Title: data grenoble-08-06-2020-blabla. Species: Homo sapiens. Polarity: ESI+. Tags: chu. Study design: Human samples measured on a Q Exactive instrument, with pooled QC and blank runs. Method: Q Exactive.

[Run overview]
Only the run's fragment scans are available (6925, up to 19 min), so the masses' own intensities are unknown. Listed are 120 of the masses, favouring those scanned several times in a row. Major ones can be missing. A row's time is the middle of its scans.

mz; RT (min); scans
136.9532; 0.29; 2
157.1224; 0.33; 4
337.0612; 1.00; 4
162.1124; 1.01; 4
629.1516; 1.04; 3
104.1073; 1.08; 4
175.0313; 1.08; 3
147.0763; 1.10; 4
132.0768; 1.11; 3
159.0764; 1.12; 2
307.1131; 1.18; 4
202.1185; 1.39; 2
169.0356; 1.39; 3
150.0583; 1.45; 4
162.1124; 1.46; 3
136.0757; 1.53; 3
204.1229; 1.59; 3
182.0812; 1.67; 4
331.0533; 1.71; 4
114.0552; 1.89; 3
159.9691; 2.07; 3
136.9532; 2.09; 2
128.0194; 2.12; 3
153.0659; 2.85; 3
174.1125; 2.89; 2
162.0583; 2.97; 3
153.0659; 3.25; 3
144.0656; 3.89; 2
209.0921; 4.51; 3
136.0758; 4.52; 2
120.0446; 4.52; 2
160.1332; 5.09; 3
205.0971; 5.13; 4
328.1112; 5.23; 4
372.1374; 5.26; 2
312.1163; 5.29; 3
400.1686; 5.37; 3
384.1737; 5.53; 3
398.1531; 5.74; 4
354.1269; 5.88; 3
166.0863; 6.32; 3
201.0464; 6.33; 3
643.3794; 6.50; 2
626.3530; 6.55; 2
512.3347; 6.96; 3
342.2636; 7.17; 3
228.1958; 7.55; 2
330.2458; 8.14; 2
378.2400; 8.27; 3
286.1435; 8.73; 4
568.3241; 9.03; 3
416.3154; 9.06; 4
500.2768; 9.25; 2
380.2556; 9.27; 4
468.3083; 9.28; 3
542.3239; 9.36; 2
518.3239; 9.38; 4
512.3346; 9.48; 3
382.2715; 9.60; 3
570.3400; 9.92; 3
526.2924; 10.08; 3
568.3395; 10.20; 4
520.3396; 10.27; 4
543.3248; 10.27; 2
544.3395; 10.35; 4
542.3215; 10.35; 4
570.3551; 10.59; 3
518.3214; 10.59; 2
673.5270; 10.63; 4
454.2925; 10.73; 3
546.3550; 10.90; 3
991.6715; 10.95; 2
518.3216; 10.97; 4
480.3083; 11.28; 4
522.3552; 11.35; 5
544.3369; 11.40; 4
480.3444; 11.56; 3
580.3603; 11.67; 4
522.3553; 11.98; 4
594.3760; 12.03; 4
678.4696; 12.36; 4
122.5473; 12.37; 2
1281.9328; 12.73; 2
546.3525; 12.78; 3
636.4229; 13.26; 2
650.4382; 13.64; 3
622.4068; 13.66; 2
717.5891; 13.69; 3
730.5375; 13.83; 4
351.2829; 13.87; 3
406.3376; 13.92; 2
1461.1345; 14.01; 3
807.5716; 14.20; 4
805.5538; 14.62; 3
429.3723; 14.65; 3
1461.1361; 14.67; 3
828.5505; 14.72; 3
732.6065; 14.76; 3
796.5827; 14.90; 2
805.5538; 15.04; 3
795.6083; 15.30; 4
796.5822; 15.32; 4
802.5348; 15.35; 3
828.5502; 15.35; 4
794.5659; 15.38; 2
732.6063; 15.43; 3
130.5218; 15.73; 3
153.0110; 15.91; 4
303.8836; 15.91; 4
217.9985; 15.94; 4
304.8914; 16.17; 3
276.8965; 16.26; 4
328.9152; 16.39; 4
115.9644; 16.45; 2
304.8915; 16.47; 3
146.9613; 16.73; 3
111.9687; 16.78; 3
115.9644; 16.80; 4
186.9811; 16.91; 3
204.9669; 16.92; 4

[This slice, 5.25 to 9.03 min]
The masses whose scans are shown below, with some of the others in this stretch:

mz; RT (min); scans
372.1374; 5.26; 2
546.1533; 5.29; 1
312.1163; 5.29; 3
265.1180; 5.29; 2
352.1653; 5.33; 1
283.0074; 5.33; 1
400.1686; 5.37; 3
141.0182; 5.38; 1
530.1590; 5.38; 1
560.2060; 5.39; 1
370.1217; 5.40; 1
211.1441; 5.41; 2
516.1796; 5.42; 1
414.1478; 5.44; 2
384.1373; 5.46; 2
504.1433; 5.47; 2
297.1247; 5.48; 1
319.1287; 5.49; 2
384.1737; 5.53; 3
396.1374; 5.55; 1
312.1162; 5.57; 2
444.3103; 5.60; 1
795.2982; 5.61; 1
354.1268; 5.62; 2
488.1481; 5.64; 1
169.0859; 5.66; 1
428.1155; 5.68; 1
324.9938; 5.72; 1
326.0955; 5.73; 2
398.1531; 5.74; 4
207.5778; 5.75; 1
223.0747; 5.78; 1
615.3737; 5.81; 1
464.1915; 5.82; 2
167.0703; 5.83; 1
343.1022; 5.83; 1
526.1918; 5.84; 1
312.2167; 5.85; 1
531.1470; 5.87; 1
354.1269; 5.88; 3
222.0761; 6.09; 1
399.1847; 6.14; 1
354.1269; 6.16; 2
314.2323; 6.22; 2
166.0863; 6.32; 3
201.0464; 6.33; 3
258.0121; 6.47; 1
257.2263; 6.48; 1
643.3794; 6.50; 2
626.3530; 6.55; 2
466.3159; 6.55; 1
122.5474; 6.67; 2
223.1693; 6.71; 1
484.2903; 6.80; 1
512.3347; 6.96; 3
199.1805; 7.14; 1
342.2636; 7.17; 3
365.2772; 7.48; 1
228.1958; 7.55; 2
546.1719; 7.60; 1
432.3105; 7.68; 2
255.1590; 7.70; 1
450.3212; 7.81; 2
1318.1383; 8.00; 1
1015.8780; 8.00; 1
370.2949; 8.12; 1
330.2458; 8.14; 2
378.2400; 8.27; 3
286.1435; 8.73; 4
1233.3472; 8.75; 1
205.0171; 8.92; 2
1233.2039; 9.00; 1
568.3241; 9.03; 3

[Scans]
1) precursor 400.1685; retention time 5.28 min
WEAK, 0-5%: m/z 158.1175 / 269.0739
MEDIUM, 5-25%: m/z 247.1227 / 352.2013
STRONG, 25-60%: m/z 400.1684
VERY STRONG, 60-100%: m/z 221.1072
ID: Ion formula C21H26N3O3S+; adduct and structure open. Likely class: Benzothiazepines. Possibly formed in the source.
Peak assignments: 158.1175: C8H16NO2+; 221.1072: C15H13N2+; 400.1684: precursor

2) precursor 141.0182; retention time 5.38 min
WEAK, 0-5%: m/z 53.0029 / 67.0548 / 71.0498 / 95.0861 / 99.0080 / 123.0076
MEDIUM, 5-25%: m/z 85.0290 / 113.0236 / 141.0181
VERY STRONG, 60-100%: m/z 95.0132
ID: Ion formula C6H5O4+; adduct and structure open.
Peak assignments: 85.0290: C4H5O2+ (loss of C2O2); 95.0132: C5H3O2+ (loss of CH2O2); 113.0236: C5H5O3+ (loss of CO); 141.0181: precursor

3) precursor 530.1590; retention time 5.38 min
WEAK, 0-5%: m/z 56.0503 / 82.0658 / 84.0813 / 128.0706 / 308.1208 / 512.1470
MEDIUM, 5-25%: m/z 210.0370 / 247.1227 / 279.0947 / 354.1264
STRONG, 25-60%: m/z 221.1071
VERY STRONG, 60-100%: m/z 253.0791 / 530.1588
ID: Ion C25H28N3O8S+, likely [M+H]+ of C25H27N3O8S; structure open. Likely class: Benzothiazepines.
Peak assignments: 221.1071: C15H13N2+; 530.1588: precursor

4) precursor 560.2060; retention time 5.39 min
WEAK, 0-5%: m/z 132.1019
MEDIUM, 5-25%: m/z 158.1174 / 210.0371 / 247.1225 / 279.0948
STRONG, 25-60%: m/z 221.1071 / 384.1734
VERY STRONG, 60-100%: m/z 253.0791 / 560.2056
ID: Ion C27H34N3O8S+, likely [M+H]+ of C27H33N3O8S; structure open. Likely class: Benzothiazepines.
Peak assignments: 158.1174: C8H16NO2+; 221.1071: C15H13N2+; 560.2056: precursor
Chance of each structure for C27H33N3O8S [M+H]+: O=C(O)C1OC(OCCOCCN2CCN(C3=Nc4ccccc4Sc4ccccc43)CC2)C(O)C(O)C1O (in silico), p=22%; O=COC1OC(OCCOCCN2CCN(C3=Nc4ccccc4Sc4ccccc43)CC2)C(O)C(O)C1O, p=3%; something else, p=75%

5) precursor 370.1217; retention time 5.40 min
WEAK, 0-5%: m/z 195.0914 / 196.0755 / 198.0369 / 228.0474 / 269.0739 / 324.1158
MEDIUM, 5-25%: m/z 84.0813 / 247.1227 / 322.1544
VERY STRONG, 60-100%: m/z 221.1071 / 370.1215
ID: Ion C19H20N3O3S+, likely [M+H]+ of C19H19N3O3S; structure open. Likely class: Benzothiazepines.
Peak assignments: 84.0813: C5H10N+; 221.1071: C15H13N2+; 370.1215: precursor
Chance of each structure for C19H19N3O3S [M+H]+: O=C(O)CN1CCN(C2=Nc3ccccc3S(=O)c3ccccc32)CC1 (in silico), p=22%; something else, p=78%

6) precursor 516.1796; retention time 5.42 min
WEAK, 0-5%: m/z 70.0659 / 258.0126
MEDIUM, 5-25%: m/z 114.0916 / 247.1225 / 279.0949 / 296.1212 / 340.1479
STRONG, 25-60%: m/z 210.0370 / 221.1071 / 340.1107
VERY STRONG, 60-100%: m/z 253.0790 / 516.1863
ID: Mass differences fit C6H8O6 to 340.1479. Low-mass fragments fit 114.0916 C6H12NO+.

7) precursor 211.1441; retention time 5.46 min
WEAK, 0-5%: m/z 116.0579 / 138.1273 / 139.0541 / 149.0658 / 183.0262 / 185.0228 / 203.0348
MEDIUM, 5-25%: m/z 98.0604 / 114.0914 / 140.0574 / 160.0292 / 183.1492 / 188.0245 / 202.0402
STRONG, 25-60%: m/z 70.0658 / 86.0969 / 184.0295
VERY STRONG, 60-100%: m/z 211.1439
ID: Ion formula C11H19N2O2+; adduct and structure open. Likely class: Carboxylic acids and derivatives. Possibly formed in the source.
Peak assignments: 70.0658: C4H8N+; 86.0969: C5H12N+; 98.0604: C5H8NO+; 114.0914: C6H12NO+ (loss of C5H7NO); 138.1273: C9H16N+ (loss of C2H3NO2); 183.1492: C10H19N2O+ (loss of CO); 211.1439: precursor

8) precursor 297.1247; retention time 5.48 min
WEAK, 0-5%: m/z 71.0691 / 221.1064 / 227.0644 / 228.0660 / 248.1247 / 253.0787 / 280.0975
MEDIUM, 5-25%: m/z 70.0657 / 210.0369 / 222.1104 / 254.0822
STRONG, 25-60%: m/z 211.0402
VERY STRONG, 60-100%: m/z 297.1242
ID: Ion formula C17H18N3S+; adduct and structure open. What was isolated is the M+1 isotope of that ion.

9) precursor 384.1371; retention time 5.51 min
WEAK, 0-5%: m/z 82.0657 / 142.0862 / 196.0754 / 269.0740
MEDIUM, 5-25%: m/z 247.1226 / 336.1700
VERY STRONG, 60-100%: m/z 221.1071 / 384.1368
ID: Ion C20H22N3O3S+, likely [M+H]+ of C20H21N3O3S; structure open. Likely class: Benzothiazepines.
Peak assignments: 221.1071: C15H13N2+; 384.1368: precursor
Chance of each structure for C20H21N3O3S [M+H]+: O=C(O)CCN1CCN(C2=Nc3ccccc3S(=O)c3ccccc32)CC1 (in silico), p=14%; COC(=O)CN1CCN(C2=Nc3ccccc3[S+]([O-])c3ccccc32)CC1 (in silico), p=6%; something else, p=80%

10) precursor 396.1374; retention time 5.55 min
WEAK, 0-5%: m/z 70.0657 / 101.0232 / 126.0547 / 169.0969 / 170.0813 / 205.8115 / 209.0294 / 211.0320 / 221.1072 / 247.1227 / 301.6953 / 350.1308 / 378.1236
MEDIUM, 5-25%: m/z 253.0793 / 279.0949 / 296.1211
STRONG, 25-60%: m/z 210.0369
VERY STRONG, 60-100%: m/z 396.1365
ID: Tentative formulas, best first: C18H23FN3O4S+ 0.14.

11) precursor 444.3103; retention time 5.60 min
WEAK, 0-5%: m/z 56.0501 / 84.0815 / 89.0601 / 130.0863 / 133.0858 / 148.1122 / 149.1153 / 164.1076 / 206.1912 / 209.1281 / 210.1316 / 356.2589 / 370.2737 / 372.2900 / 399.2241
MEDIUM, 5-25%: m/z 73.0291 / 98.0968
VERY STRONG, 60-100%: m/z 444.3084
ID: Tentative formulas, best first: C27H42NO4+ 0.87. If C27H42NO4+: fragments: 372.2900 C24H38NO2+, 356.2589 C23H34NO2+, 206.1912 C14H24N+, 164.1076 C10H14NO+, 148.1122 C10H14N+, 130.0863 C6H12NO2+, 98.0968 C6H12N+, 84.0815 C5H10N+, 73.0291 C3H5O2+, 56.0501 C3H6N+.

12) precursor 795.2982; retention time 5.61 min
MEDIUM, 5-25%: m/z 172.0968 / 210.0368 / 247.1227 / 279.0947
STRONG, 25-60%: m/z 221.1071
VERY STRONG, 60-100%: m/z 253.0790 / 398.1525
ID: Tentatively O=C(O)COCCN1CCN(C2=Nc3ccccc3Sc3ccccc32)CC1 (C21H23N3O3S, [2M+H]+). Likely class: Benzothiazepines. This ion alone may not settle the call.
Peak assignments: 172.0968: C8H14NO3+; 210.0368: C5H12N3O2S2+; 247.1227: C9H19N4O2S+; 253.0790: C7H17N4O2S2+; 279.0947: C9H19N4O2S2+

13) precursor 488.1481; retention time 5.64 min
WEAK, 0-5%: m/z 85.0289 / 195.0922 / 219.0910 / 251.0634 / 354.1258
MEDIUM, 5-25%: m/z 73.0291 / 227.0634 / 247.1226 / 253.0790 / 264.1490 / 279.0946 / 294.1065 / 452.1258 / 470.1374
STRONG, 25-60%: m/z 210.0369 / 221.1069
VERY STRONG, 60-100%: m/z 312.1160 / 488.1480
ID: Tentative formulas, best first: C20H24F2N3O9+ 0.11. Low-mass fragments fit 73.0291 C3H5O2+.

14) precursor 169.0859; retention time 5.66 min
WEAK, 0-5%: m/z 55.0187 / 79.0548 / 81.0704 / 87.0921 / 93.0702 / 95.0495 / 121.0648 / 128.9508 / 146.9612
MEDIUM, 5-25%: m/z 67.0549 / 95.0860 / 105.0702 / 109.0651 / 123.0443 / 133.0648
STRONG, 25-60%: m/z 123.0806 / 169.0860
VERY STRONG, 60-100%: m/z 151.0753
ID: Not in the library, but it fragments like Terrein (CCCC1CC(=O)C(=O)C1=O) offset by +14.0157 = +CH2. So [M+H]+ of C9H12O3. Probably one more CH2 (methylated form or homolog); the site is not known. The link is tentative.
Peak assignments: 79.0548: C6H7+ (loss of C3H6O3); 81.0704: C6H9+ (loss of C3H4O3); 93.0702: C7H9+ (loss of C2H4O3); 95.0495: C6H7O+ (loss of C3H6O2); 95.0860: C7H11+ (loss of C2H2O3); 105.0702: C8H9+ (loss of CH2O2 + H2O); 109.0651: C7H9O+ (loss of C2H4O2); 123.0806: C8H11O+ (loss of CH2O2); 133.0648: C9H9O+ (loss of 2 H2O); 151.0753: C9H11O2+ (loss of H2O); 169.0860: precursor

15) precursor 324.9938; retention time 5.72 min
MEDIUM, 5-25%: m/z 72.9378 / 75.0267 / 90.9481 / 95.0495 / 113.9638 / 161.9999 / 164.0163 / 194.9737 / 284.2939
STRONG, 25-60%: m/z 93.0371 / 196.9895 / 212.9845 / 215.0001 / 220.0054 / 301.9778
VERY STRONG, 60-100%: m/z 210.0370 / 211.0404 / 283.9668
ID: Low-mass fragments fit 95.0495 C6H7O+.

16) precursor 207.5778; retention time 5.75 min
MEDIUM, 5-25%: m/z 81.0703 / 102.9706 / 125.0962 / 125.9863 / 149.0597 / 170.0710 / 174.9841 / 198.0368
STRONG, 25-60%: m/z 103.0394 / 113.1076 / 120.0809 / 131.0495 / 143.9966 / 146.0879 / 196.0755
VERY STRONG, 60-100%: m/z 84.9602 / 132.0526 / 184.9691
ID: Unassigned.

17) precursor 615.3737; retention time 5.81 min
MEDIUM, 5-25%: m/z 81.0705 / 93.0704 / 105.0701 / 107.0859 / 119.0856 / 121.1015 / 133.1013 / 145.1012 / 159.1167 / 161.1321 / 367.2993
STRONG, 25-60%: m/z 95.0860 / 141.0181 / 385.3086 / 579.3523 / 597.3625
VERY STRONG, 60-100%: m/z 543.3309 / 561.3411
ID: Ion C32H55O11+, likely [M+H]+ of C32H54O11; structure open.

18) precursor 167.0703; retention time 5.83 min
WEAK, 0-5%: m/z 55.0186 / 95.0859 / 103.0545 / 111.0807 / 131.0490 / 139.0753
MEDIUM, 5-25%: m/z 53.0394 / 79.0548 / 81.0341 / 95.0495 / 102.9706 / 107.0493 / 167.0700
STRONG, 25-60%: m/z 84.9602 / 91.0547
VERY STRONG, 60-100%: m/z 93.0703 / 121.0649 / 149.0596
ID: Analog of Terrein (CCCC1CC(=O)C(=O)C1=O); mass difference +12.0000, +C. So [M+H]+ of C9H10O3. The formula is firmer than the structure.
Peak assignments: 53.0394: C4H5+; 55.0186: C3H3O+; 79.0548: C6H7+ (loss of C3H4O3); 81.0341: C5H5O+ (loss of C4H6O2); 91.0547: C7H7+ (loss of C2H4O3); 93.0703: C7H9+ (loss of C2H2O3); 95.0495: C6H7O+ (loss of C3H4O2); 103.0545: C8H7+ (loss of CH2O2 + H2O); 107.0493: C7H7O+ (loss of C2H4O2); 121.0649: C8H9O+ (loss of CH2O2); 131.0490: C9H7O+ (loss of 2 H2O); 139.0753: C8H11O2+ (loss of CO); 149.0596: C9H9O2+ (loss of H2O); 167.0700: precursor

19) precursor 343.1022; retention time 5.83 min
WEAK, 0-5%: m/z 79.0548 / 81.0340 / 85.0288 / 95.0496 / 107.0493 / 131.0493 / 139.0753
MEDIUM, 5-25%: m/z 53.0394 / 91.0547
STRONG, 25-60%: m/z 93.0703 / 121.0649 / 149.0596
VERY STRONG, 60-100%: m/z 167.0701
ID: Ion formula C15H19O9+; adduct and structure open.
Peak assignments: 53.0394: C4H5+; 79.0548: C6H7+; 91.0547: C7H7+; 93.0703: C7H9+; 121.0649: C8H9O+; 149.0596: C9H9O2+; 167.0701: C9H11O3+

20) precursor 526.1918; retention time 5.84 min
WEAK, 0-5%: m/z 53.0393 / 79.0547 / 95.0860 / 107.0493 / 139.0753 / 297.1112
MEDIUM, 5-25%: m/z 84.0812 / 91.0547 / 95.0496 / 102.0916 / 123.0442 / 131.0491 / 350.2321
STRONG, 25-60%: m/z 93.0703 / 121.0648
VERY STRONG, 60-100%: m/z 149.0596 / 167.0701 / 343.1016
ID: Ion formula C24H32NO12+; adduct and structure open. Likely class: Prenol lipids.
Peak assignments: 91.0547: C7H7+; 93.0703: C7H9+; 95.0496: C6H7O+; 121.0648: C8H9O+; 123.0442: C7H7O2+; 131.0491: C9H7O+; 149.0596: C9H9O2+; 167.0701: C9H11O3+

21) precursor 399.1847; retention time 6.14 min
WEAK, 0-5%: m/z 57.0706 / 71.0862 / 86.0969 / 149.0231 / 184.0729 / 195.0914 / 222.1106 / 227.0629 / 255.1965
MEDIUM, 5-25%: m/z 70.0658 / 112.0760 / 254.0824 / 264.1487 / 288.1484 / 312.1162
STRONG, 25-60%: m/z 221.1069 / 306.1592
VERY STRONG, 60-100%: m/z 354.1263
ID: Low-mass fragments fit 112.0760 C6H10NO+, 70.0658 C4H8N+.

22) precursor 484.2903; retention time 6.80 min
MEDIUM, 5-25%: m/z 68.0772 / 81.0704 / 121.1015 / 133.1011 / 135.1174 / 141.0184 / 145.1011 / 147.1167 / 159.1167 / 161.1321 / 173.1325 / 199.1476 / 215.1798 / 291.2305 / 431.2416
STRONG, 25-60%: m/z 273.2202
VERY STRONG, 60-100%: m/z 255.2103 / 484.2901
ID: Ion formula C25H42NO8+; adduct and structure open.

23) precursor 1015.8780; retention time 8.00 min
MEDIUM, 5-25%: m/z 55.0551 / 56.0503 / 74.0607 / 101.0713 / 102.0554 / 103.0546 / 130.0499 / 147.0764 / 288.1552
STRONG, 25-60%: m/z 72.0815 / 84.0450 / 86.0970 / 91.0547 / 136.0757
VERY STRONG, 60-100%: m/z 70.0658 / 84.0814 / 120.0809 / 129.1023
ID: Low-mass fragments fit 147.0764 C5H11N2O3+, 136.0757 C8H10NO+, 130.0499 C5H8NO3+, 129.1023 C6H13N2O+, 120.0809 C8H10N+, 103.0546 C8H7+, 102.0554 C4H8NO2+, 101.0713 C4H9N2O+, 91.0547 C7H7+, 86.0970 C5H12N+, 84.0814 C5H10N+, 84.0450 C4H6NO+, 74.0607 C3H8NO+, 72.0815 C4H10N+, 70.0658 C4H8N+.

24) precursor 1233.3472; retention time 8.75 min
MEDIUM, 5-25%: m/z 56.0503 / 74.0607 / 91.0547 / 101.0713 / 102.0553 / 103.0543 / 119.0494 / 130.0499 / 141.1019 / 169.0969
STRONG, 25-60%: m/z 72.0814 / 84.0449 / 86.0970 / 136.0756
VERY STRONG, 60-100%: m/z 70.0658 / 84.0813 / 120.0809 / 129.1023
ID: Low-mass fragments fit 130.0499 C5H8NO3+, 129.1023 C6H13N2O+, 120.0809 C8H10N+, 103.0543 C8H7+, 102.0553 C4H8NO2+, 101.0713 C4H9N2O+, 91.0547 C7H7+, 86.0970 C5H12N+, 84.0813 C5H10N+, 84.0449 C4H6NO+, 74.0607 C3H8NO+, 72.0814 C4H10N+, 70.0658 C4H8N+.

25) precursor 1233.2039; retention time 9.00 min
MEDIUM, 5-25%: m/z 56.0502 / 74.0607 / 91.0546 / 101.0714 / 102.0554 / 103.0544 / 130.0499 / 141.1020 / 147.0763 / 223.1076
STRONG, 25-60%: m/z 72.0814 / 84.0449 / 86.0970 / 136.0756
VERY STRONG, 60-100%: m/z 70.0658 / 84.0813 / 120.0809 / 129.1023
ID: Low-mass fragments fit 136.0756 C8H10NO+, 130.0499 C5H8NO3+, 129.1023 C6H13N2O+, 120.0809 C8H10N+, 103.0544 C8H7+, 102.0554 C4H8NO2+, 101.0714 C4H9N2O+, 91.0546 C7H7+, 86.0970 C5H12N+, 84.0813 C5H10N+, 84.0449 C4H6NO+, 74.0607 C3H8NO+, 72.0814 C4H10N+, 70.0658 C4H8N+.

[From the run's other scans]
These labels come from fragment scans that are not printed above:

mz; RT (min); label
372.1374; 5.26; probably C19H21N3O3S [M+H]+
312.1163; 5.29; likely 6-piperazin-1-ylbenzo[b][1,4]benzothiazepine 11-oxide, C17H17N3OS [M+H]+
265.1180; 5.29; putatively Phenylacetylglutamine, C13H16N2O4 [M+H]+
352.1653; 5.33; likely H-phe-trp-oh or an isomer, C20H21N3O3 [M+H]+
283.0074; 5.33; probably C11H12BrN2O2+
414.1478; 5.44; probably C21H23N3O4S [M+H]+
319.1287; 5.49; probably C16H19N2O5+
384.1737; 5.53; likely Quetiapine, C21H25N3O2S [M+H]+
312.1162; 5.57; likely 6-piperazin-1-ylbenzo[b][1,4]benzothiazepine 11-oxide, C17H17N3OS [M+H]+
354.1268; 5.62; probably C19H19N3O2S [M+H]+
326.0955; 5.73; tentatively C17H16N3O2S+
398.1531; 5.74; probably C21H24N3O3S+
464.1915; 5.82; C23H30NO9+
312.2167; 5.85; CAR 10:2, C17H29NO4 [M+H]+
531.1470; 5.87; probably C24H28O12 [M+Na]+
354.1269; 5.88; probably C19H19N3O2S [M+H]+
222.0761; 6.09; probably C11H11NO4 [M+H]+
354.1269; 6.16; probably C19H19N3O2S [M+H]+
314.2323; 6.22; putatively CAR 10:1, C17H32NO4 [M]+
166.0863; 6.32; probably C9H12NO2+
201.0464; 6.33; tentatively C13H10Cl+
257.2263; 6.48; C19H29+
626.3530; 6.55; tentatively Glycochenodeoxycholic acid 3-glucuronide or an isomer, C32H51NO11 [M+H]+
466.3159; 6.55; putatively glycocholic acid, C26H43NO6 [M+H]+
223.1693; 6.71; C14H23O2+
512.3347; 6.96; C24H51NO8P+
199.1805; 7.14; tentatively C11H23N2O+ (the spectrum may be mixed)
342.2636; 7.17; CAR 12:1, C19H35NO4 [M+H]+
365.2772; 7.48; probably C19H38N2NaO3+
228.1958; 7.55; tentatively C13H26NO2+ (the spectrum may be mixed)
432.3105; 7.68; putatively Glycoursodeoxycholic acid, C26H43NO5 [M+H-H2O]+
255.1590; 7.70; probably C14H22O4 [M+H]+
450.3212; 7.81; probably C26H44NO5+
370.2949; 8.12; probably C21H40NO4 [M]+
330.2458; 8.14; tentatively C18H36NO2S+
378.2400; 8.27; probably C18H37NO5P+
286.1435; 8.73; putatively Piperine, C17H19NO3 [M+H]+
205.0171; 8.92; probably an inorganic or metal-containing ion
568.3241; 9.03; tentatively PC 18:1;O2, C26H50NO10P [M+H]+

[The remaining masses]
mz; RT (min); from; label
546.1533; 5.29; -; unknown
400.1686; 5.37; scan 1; C21H26N3O3S+
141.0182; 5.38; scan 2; C6H5O4+
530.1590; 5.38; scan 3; probably C25H27N3O8S [M+H]+
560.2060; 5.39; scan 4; probably C27H33N3O8S [M+H]+
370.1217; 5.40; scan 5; probably C19H19N3O3S [M+H]+
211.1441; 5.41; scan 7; C11H19N2O2+
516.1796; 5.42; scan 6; unknown
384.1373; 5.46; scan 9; probably C20H21N3O3S [M+H]+
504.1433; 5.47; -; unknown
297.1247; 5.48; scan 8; perhaps an isotope peak of C17H18N3S+
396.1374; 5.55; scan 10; unknown
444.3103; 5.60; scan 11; unknown
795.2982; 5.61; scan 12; tentatively O=C(O)COCCN1CCN(C2=Nc3ccccc3Sc3ccccc32)CC1, C21H23N3O3S [2M+H]+
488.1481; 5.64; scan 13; unknown
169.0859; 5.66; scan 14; probably C9H12O3 [M+H]+
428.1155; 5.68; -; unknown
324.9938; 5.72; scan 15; unknown
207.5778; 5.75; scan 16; unknown
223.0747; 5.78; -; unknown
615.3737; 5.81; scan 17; probably C32H54O11 [M+H]+
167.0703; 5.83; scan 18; probably C9H10O3 [M+H]+
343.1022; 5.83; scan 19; C15H19O9+
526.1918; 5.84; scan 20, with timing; probably [M+NH4]+ of the molecule that gives 531.1470 (C24H28O12)
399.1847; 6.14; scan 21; unknown
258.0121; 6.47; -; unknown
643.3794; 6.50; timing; probably [M+NH4]+ of the molecule that gives 626.3530 (tentatively Glycochenodeoxycholic acid 3-glucuronide or an isomer)
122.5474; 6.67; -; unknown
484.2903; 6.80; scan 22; probably C25H42NO8+
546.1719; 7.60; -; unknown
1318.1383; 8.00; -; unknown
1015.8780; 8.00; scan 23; unknown
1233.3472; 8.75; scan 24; unknown
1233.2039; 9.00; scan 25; unknown

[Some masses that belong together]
- At 5.87 min, 2 masses probably come from one molecule, C24H28O12: 531.1470 [M+Na]+ and 526.1918 [M+NH4]+.
- At 6.55 min, 2 masses probably come from one molecule, tentatively Glycochenodeoxycholic acid 3-glucuronide or an isomer (C32H51NO11): 626.3530 [M+H]+ and 643.3794 [M+NH4]+.